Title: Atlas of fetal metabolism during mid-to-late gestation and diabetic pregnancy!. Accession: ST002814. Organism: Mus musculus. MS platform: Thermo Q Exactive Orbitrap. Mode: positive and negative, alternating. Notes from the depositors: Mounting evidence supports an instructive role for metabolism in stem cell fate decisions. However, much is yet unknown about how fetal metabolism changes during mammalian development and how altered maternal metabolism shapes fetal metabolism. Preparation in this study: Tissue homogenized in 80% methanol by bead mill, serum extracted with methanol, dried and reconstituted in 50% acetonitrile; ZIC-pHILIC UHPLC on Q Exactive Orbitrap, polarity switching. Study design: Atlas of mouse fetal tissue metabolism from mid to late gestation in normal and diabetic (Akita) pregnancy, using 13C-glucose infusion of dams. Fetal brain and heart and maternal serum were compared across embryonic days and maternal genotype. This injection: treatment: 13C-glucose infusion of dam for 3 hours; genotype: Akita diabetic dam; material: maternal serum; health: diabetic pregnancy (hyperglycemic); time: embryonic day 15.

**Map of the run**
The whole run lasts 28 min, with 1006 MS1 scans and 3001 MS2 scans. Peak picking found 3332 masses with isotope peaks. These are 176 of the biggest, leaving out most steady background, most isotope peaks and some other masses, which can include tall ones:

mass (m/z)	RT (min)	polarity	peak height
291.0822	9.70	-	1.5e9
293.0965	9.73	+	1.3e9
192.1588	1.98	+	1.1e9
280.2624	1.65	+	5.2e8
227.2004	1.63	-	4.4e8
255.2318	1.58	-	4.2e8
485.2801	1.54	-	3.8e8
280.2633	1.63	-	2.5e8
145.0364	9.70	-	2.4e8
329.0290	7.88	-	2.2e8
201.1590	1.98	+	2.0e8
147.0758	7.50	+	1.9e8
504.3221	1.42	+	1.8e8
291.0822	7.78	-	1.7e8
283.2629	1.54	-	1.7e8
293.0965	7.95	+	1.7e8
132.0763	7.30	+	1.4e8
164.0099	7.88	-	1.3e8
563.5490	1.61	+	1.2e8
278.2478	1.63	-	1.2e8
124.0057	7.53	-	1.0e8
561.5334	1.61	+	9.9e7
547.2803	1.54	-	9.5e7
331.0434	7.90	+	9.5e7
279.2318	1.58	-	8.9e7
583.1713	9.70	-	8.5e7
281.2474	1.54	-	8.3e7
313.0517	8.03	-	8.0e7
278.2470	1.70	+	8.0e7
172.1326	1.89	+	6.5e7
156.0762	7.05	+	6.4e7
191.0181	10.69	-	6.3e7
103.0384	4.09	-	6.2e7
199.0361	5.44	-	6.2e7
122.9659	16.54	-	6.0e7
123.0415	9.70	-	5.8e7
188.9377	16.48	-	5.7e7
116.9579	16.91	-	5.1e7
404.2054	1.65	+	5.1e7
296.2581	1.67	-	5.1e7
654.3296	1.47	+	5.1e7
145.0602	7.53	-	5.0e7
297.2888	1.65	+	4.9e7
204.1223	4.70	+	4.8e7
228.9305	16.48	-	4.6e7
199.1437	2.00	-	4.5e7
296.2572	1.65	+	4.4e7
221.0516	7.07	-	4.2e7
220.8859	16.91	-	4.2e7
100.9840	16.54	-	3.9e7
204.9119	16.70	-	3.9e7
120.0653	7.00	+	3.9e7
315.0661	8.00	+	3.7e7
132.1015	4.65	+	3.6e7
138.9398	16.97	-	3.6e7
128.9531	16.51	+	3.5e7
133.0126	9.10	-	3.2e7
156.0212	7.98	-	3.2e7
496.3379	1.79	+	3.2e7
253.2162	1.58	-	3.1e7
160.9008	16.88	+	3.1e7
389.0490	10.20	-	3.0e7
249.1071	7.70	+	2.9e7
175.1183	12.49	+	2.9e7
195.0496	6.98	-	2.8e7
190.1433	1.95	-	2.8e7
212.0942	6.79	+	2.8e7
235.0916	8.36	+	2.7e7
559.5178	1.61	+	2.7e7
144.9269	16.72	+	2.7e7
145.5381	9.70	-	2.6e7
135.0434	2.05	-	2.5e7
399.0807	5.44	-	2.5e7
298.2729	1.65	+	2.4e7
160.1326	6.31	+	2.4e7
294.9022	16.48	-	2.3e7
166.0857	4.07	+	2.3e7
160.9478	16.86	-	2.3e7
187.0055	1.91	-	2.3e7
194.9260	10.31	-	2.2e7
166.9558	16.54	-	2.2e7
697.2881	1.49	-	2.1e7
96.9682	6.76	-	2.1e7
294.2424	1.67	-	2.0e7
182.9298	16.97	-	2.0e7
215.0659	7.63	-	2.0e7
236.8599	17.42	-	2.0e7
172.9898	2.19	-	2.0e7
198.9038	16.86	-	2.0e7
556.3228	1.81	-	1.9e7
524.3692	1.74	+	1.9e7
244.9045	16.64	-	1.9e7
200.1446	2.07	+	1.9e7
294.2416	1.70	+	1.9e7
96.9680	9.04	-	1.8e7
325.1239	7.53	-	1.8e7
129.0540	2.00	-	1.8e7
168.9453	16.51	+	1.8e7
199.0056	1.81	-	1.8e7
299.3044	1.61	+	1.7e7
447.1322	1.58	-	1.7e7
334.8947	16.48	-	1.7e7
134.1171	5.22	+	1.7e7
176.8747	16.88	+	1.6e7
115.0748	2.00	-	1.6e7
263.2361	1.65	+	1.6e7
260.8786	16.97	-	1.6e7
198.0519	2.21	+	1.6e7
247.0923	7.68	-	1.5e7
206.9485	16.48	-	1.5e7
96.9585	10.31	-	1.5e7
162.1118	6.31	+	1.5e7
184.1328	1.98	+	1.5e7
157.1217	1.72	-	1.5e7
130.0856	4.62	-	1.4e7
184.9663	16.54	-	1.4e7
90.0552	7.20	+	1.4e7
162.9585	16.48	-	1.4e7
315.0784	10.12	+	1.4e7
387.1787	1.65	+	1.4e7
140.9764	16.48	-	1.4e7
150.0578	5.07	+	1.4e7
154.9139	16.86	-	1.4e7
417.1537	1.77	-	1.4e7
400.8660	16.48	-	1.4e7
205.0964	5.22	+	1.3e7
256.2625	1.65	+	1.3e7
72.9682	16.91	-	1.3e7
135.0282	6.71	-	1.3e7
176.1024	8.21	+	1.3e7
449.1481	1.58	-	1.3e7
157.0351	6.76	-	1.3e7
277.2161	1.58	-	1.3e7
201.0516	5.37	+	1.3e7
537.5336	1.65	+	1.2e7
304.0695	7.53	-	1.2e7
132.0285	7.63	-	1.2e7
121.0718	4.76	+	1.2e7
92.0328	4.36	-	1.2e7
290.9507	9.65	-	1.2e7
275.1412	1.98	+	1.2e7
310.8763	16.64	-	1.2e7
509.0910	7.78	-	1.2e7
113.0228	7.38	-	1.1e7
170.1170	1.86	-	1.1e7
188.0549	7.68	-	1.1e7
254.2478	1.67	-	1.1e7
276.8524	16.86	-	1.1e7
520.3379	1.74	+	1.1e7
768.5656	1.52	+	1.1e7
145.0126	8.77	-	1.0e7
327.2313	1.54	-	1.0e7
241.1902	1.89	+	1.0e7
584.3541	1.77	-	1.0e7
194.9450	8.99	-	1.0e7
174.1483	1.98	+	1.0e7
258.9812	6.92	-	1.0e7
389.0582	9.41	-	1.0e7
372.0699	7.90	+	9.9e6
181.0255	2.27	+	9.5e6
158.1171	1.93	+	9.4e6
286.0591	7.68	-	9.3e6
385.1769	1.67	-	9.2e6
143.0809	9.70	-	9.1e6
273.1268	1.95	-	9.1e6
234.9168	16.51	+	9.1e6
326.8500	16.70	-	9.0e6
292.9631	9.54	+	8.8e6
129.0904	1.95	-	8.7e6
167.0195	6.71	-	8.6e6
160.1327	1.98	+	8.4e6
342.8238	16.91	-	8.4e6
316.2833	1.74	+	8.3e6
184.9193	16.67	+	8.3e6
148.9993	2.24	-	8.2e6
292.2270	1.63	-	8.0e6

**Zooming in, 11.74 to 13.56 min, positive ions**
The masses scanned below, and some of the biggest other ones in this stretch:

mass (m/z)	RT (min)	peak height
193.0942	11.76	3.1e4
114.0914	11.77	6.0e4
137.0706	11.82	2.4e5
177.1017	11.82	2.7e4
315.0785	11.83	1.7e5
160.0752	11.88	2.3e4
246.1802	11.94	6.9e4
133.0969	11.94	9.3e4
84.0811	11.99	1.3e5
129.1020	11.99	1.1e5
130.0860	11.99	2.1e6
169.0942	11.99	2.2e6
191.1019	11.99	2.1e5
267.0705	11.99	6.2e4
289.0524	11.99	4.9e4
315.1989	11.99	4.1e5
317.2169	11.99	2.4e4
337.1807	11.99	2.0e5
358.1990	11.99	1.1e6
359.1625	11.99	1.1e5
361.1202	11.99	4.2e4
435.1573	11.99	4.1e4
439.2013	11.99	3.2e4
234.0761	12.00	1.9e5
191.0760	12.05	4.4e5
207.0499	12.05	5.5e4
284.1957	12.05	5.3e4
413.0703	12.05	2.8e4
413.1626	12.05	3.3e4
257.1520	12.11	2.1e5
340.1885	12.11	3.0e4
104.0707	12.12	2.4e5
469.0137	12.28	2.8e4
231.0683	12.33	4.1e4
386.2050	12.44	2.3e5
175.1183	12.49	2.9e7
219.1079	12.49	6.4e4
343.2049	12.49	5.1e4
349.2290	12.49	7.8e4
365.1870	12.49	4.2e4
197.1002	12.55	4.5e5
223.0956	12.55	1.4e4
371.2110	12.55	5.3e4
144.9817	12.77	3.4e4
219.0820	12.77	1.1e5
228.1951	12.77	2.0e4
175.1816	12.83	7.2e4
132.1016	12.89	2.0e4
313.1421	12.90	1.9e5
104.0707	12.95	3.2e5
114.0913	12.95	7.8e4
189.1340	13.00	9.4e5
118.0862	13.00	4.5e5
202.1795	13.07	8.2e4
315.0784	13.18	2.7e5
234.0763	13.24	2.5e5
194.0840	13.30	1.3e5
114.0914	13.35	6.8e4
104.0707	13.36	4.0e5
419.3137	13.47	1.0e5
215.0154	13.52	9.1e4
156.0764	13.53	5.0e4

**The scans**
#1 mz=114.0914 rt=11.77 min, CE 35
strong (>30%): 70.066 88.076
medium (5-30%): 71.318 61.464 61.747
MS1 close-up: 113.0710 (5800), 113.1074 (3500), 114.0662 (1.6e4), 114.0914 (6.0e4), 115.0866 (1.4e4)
C6H12NO+; most likely C6H11NO as [M+H]+. No structure assigned.
Peaks: m/z 88.076 C4H10NO+; m/z 70.066 C4H8N+
Possible structures for C6H13NO2 [M+H-H2O]+ (probability): 4-(2-Hydroxyethyl)morpholine, OCCN1CCOCC1 (0.16); none of these (0.84)

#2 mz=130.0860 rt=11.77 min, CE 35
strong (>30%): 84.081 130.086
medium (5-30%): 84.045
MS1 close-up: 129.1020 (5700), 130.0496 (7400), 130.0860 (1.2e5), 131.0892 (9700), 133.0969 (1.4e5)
[M+H]+ of C6H11NO2; best candidate, uncertain: Pipecolic acid, O=C(O)C1CCCCN1. Likely class: Carboxylic acids and derivatives.
Peaks: m/z 130.086 C6H12NO2+ (precursor); m/z 84.081 C5H10N+; m/z 84.045 C4H6NO+
Possible structures for C6H11NO2 [M+H]+ (probability): Pipecolic acid, O=C(O)C1CCCCN1 (0.69); none of these (0.31)

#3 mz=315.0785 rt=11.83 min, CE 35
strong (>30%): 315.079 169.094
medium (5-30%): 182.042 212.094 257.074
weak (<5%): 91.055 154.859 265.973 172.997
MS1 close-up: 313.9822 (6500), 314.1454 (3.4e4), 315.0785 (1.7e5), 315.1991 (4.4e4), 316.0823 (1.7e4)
Likely EDTA, O=C(O)CN(CCN(CC(=O)O)CC(=O)O)CC(=O)O (C10H16N2O8, [M+Na]+). Likely class: Carboxylic acids and derivatives.
Peaks: m/z 315.079 C10H16N2NaO8+ (precursor); m/z 257.074 C8H14N2NaO6+; m/z 182.042 C6H9NNaO4+; m/z 169.094 C6H14N2NaO2+; m/z 91.055 C7H7+
Possible structures for C10H16N2O8 [M+Na]+ (probability): EDTA, O=C(O)CN(CCN(CC(=O)O)CC(=O)O)CC(=O)O (0.81); O=CC(O)N(CCN(CC(=O)O)CC(=O)O)CC(=O)O (0.04); O=COCN(CCN(CC(=O)O)CC(=O)O)CC(=O)O (0.03); none of these (0.12)

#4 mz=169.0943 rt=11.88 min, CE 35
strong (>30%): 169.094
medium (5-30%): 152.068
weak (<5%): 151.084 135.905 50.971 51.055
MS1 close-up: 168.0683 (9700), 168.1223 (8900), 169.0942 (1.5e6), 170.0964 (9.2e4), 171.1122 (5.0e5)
Ion formula C6H14N2NaO2+; adduct and structure open.
Peaks: m/z 169.094 C6H14N2NaO2+ (precursor); m/z 152.068 C6H11NNaO2+; m/z 151.084 C6H12N2NaO+

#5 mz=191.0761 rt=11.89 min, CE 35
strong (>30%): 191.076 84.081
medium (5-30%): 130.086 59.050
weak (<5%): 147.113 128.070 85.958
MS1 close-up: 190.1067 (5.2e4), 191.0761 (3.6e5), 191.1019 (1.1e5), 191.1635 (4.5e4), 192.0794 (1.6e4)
Appears at about the same time as scan 4, and the two masses fit one molecule, C6H14N2O2, as [M+Na]+ there and [M+2Na-H]+ here. Going by this scan only: By mass alone: 59.050 C3H7O+.

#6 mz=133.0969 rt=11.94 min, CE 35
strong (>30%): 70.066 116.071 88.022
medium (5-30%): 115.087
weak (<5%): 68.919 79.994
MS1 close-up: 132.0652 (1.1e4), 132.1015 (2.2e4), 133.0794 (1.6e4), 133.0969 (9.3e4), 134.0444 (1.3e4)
Likely Ornithine, NCCCC(N)C(=O)O (C5H12N2O2, [M+H]+). Likely class: Carboxylic acids and derivatives.
Peaks: m/z 116.071 C5H10NO2+; m/z 115.087 C5H11N2O+; m/z 70.066 C4H8N+
Possible structures for C5H12N2O2 [M+H]+ (probability): Ornithine, NCCCC(N)C(=O)O (0.81); none of these (0.19)

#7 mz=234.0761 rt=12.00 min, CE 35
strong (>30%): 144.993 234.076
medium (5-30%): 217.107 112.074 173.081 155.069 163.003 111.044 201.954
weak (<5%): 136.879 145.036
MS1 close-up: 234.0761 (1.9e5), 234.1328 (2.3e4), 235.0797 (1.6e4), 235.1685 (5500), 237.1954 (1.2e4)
[M+Na]+ of C7H17NO4S; best candidate, uncertain: C[N+](C)(CCO)CCCS(=O)(=O)[O-]. Likely class: Organic sulfonic acids and derivatives.
Peaks: m/z 234.076 C7H17NNaO4S+ (precursor); m/z 163.003 C3H8NaO4S+; m/z 144.993 C3H6NaO3S+; m/z 112.074 C4H11NNaO+; m/z 111.044 C6H7O2+
Possible structures for C7H17NO4S [M+Na]+ (probability): C[N+](C)(CCO)CCCS(=O)(=O)[O-] (0.59); none of these (0.41)

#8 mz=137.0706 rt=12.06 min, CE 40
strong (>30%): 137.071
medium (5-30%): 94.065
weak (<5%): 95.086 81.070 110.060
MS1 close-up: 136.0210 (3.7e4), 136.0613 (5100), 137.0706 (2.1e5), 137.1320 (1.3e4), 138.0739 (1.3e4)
[M]+ of C7H9N2O; best candidate, uncertain: 1-Methylnicotinamide, C[n+]1cccc(C(N)=O)c1. Likely class: Pyridines and derivatives.
Peaks: m/z 137.071 C7H9N2O+ (precursor); m/z 110.060 C6H8NO+; m/z 94.065 C6H8N+; m/z 81.070 C6H9+
Possible structures for C7H9N2O [M]+ (probability): 1-Methylnicotinamide, C[n+]1cccc(C(N)=O)c1 (0.59); none of these (0.41)

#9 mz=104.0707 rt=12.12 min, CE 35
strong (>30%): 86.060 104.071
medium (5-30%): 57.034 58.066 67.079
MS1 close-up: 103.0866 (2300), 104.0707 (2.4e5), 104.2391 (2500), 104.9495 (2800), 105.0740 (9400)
[M+H]+ of C4H9NO2; best candidate, uncertain: 3-aminoisobutanoic acid, CC(CN)C(=O)O.
Peaks: m/z 104.071 C4H10NO2+ (precursor); m/z 86.060 C4H8NO+; m/z 58.066 C3H8N+; m/z 57.034 C3H5O+
Possible structures for C4H9NO2 [M+H]+ (probability): 3-aminoisobutanoic acid, CC(CN)C(=O)O (0.62); none of these (0.38)

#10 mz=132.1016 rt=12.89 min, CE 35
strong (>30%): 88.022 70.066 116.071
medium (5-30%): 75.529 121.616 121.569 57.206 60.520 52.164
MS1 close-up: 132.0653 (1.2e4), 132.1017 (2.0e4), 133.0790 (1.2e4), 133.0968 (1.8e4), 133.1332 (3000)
Ion formula C6H14NO2+; adduct and structure open. Some main peaks are unassigned, so the spectrum may be mixed.

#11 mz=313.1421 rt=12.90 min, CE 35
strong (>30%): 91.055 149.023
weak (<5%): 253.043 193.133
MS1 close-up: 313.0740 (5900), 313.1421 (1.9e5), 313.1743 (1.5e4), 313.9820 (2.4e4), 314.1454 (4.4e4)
[M+H]+ of C19H20O4; probably Benzyl butyl phthalate, CCCCOC(=O)c1ccccc1C(=O)OCc1ccccc1 or a near isomer. Likely class: Benzene and substituted derivatives.
Peaks: m/z 149.023 C8H5O3+; m/z 91.055 C7H7+

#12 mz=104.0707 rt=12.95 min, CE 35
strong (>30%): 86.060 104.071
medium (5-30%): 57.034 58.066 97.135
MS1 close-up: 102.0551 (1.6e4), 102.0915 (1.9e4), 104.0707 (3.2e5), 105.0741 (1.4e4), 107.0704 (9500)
[M+H]+ of C4H9NO2; best candidate, uncertain: 3-aminoisobutanoic acid, CC(CN)C(=O)O.
Peaks: m/z 104.071 C4H10NO2+ (precursor); m/z 86.060 C4H8NO+; m/z 58.066 C3H8N+; m/z 57.034 C3H5O+
Possible structures for C4H9NO2 [M+H]+ (probability): 3-aminoisobutanoic acid, CC(CN)C(=O)O (0.62); none of these (0.38)

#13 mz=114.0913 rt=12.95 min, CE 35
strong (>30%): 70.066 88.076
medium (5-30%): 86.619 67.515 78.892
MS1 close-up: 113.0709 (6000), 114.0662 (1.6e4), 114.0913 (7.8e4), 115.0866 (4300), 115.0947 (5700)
Ion formula C6H12NO+; adduct and structure open.
Peaks: m/z 88.076 C4H10NO+; m/z 70.066 C4H8N+
Possible structures for C6H11NO [M+H]+ (probability): 2,4,5-trimethyl-2,5-dihydro-1,3-oxazole, CC1=NC(C)OC1C (0.26); none of these (0.74)

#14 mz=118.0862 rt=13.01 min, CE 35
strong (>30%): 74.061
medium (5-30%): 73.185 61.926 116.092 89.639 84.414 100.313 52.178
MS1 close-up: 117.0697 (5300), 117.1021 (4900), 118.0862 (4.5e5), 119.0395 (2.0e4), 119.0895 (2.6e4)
Ion formula C5H12NO2+; adduct and structure open. Some main peaks are unassigned, so the spectrum may be mixed.

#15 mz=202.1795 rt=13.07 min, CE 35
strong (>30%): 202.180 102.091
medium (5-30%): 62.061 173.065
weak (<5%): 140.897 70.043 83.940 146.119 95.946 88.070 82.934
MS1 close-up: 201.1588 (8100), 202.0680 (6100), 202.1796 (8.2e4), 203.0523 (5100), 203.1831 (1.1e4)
Likely 4-Hydroxy-1-(2-hydroxyethyl)-2,2,6,6-tetramethylpiperidine, CC1(C)CC(O)CC(C)(C)N1CCO (C11H23NO2, [M+H]+). This scan alone may not settle the call.
Peaks: m/z 202.180 C11H24NO2+ (precursor); m/z 102.091 C5H12NO+; m/z 62.061 C2H8NO+
Possible structures for C11H23NO2 [M+H]+ (probability): 4-Hydroxy-1-(2-hydroxyethyl)-2,2,6,6-tetramethylpiperidine, CC1(C)CC(O)CC(C)(C)N1CCO (0.72); none of these (0.28)

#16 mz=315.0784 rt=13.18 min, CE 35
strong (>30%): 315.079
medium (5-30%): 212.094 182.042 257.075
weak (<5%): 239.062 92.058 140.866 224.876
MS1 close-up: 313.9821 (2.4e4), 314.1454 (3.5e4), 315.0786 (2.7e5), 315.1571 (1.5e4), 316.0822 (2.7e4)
Ion formula C10H16N2NaO8+; adduct and structure open. Likely class: Carboxylic acids and derivatives.
Peaks: m/z 315.079 C10H16N2NaO8+ (precursor); m/z 257.075 C8H14N2NaO6+; m/z 239.062 C8H12N2NaO5+; m/z 182.042 C6H9NNaO4+

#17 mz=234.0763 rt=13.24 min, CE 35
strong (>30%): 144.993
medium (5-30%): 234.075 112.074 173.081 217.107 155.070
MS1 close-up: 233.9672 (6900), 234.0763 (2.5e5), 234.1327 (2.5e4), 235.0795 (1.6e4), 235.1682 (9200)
[M+Na]+ of C7H17NO4S; best candidate, uncertain: C[N+](C)(CCO)CCCS(=O)(=O)[O-]. Likely class: Organic sulfonic acids and derivatives.
Peaks: m/z 234.075 C7H17NNaO4S+ (precursor); m/z 144.993 C3H6NaO3S+; m/z 112.074 C4H11NNaO+
Possible structures for C7H17NO4S [M+Na]+ (probability): C[N+](C)(CCO)CCCS(=O)(=O)[O-] (0.59); none of these (0.41)

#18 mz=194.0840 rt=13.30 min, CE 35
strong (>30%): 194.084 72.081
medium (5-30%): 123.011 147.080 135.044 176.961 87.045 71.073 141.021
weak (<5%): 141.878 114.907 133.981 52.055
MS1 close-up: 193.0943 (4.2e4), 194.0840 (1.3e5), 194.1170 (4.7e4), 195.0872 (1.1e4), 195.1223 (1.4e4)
Ion formula probably C7H16NO3S+.
Peaks: m/z 194.084 C7H16NO3S+ (precursor); m/z 123.011 C3H7O3S+; m/z 87.045 C4H7O2+; m/z 72.081 C4H10N+

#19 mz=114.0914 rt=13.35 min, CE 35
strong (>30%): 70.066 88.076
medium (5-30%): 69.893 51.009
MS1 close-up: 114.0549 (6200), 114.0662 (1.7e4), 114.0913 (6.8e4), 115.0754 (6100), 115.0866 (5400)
Ion formula probably C6H12NO+.
Peaks: m/z 88.076 C4H10NO+; m/z 70.066 C4H8N+
Possible structures for C6H11NO [M+H]+ (probability): 2,4,5-trimethyl-2,5-dihydro-1,3-oxazole, CC1=NC(C)OC1C (0.26); none of these (0.74)

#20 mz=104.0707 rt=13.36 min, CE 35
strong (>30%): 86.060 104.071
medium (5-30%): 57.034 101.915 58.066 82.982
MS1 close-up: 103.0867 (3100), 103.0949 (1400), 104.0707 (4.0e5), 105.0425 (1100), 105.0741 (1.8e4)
[M+H]+ of C4H9NO2; best candidate, uncertain: 3-aminoisobutanoic acid, CC(CN)C(=O)O.
Peaks: m/z 104.071 C4H10NO2+ (precursor); m/z 86.060 C4H8NO+; m/z 58.066 C3H8N+; m/z 57.034 C3H5O+
Possible structures for C4H9NO2 [M+H]+ (probability): 3-aminoisobutanoic acid, CC(CN)C(=O)O (0.62); none of these (0.38)

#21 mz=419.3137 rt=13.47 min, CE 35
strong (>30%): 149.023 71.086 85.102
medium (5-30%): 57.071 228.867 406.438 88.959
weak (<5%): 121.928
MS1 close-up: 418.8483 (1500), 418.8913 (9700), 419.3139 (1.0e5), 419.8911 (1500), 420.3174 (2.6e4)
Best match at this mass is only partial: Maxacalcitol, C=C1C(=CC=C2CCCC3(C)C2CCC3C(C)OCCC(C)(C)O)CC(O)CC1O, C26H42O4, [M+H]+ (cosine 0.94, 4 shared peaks). Tentative formulas, best first: C26H43O4+, score 0.84. If C26H43O4+: assigned ions: 149.023 C8H5O3+, 85.102 C6H13+, 71.086 C5H11+, 57.071 C4H9+.

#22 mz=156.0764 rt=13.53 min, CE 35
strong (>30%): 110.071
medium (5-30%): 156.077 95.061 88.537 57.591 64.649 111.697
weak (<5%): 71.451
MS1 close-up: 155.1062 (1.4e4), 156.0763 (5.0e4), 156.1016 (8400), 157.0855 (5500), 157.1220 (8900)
histidine, NC(Cc1c[nH]cn1)C(=O)O; C6H9N3O2, [M+H]+. No standard was run. Likely class: Carboxylic acids and derivatives.
Peaks: m/z 156.077 C6H10N3O2+ (precursor); m/z 110.071 C5H8N3+ histidine immonium; m/z 95.061 C5H7N2+
Possible structures for C6H9N3O2 [M+H]+ (probability): histidine, NC(Cc1c[nH]cn1)C(=O)O (0.95); none of these (0.05)

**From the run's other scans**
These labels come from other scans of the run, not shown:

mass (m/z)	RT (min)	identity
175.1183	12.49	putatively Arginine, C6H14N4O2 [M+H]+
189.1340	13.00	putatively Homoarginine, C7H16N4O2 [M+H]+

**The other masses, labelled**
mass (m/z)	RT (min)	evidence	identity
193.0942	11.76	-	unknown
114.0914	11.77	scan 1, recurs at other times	probably C6H11NO [M+H]+ (perhaps background, or a peak's tail)
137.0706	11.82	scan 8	tentatively 1-Methylnicotinamide, C7H9N2O [M]+
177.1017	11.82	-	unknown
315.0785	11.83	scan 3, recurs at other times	likely EDTA, C10H16N2O8 [M+Na]+, usually a lab contaminant (perhaps background, or a peak's tail)
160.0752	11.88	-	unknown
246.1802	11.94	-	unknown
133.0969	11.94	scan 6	likely Ornithine, C5H12N2O2 [M+H]+
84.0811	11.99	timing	probably an in-source fragment of the molecule that gives 130.0860 (tentatively Pipecolic acid)
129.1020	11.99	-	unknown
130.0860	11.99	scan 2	tentatively Pipecolic acid, C6H11NO2 [M+H]+
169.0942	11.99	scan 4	C6H14N2NaO2+, which with 191.0760 and 315.1989 fits [M+Na]+ of C6H14N2O2
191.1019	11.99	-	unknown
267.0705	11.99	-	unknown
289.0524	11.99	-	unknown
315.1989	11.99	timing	probably [2M+Na]+ of the molecule that gives 169.0942 (C6H14N2O2)
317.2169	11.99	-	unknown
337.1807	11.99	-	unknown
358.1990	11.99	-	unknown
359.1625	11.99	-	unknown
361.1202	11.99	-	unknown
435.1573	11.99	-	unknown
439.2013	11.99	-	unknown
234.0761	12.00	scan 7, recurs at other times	tentatively C[N+](C)(CCO)CCCS(=O)(=O)[O-], C7H17NO4S [M+Na]+, usually a lab contaminant (perhaps background, or a peak's tail)
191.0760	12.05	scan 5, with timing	probably [M+2Na-H]+ of the molecule that gives 169.0942 (C6H14N2O2)
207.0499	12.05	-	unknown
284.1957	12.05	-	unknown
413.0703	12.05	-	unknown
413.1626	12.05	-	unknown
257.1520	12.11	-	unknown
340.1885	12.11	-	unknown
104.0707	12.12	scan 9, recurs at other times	tentatively 3-aminoisobutanoic acid, C4H9NO2 [M+H]+ (perhaps background, or a peak's tail)
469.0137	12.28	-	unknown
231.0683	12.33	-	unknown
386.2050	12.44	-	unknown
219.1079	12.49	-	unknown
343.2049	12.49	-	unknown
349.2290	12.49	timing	probably [2M+H]+ of the molecule that gives 175.1183 (putatively Arginine)
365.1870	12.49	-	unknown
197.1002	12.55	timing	probably [M+Na]+ of the molecule that gives 175.1183 (putatively Arginine)
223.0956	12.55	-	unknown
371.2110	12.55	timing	probably [2M+Na]+ of the molecule that gives 175.1183 (putatively Arginine)
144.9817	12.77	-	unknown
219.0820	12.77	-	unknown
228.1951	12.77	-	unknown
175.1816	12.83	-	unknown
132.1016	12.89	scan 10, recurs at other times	probably C6H14NO2+ (the spectrum may be mixed) (perhaps background, or a peak's tail)
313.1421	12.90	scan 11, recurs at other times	likely Benzyl butyl phthalate or an isomer, C19H20O4 [M+H]+, usually a lab contaminant (perhaps background, or a peak's tail)
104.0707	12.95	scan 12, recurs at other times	tentatively 3-aminoisobutanoic acid, C4H9NO2 [M+H]+ (perhaps background, or a peak's tail)
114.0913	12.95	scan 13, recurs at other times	C6H12NO+ (perhaps background, or a peak's tail)
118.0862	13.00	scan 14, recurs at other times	probably C5H12NO2+ (the spectrum may be mixed) (perhaps background, or a peak's tail)
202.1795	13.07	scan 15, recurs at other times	likely 4-Hydroxy-1-(2-hydroxyethyl)-2,2,6,6-tetramethylpiperidine, C11H23NO2 [M+H]+, usually a lab contaminant (perhaps background, or a peak's tail)
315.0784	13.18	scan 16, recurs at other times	C10H16N2NaO8+ (perhaps background, or a peak's tail)
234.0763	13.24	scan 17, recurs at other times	tentatively C[N+](C)(CCO)CCCS(=O)(=O)[O-], C7H17NO4S [M+Na]+, usually a lab contaminant (perhaps background, or a peak's tail)
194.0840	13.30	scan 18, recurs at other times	tentatively C7H16NO3S+ (perhaps background, or a peak's tail)
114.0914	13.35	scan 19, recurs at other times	tentatively C6H12NO+ (perhaps background, or a peak's tail)
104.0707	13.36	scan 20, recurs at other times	tentatively 3-aminoisobutanoic acid, C4H9NO2 [M+H]+ (perhaps background, or a peak's tail)
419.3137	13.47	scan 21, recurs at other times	unknown (perhaps background, or a peak's tail)
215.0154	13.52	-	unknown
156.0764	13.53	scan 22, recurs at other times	histidine, C6H9N3O2 [M+H]+ (perhaps background, or a peak's tail)

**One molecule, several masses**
- At 11.99 min, 2 masses probably come from one molecule, tentatively Pipecolic acid (C6H11NO2): 130.0860 [M+H]+ and 84.0811 fragment.
- At 11.99 min, 3 masses probably come from one molecule, C6H14N2O2: 169.0942 [M+Na]+, 191.0760 [M+2Na-H]+ and 315.1989 [2M+Na]+.
- At 12.49 min, 4 masses probably come from one molecule, putatively Arginine (C6H14N4O2): 175.1183 [M+H]+, 197.1002 [M+Na]+, 349.2290 [2M+H]+ and 371.2110 [2M+Na]+.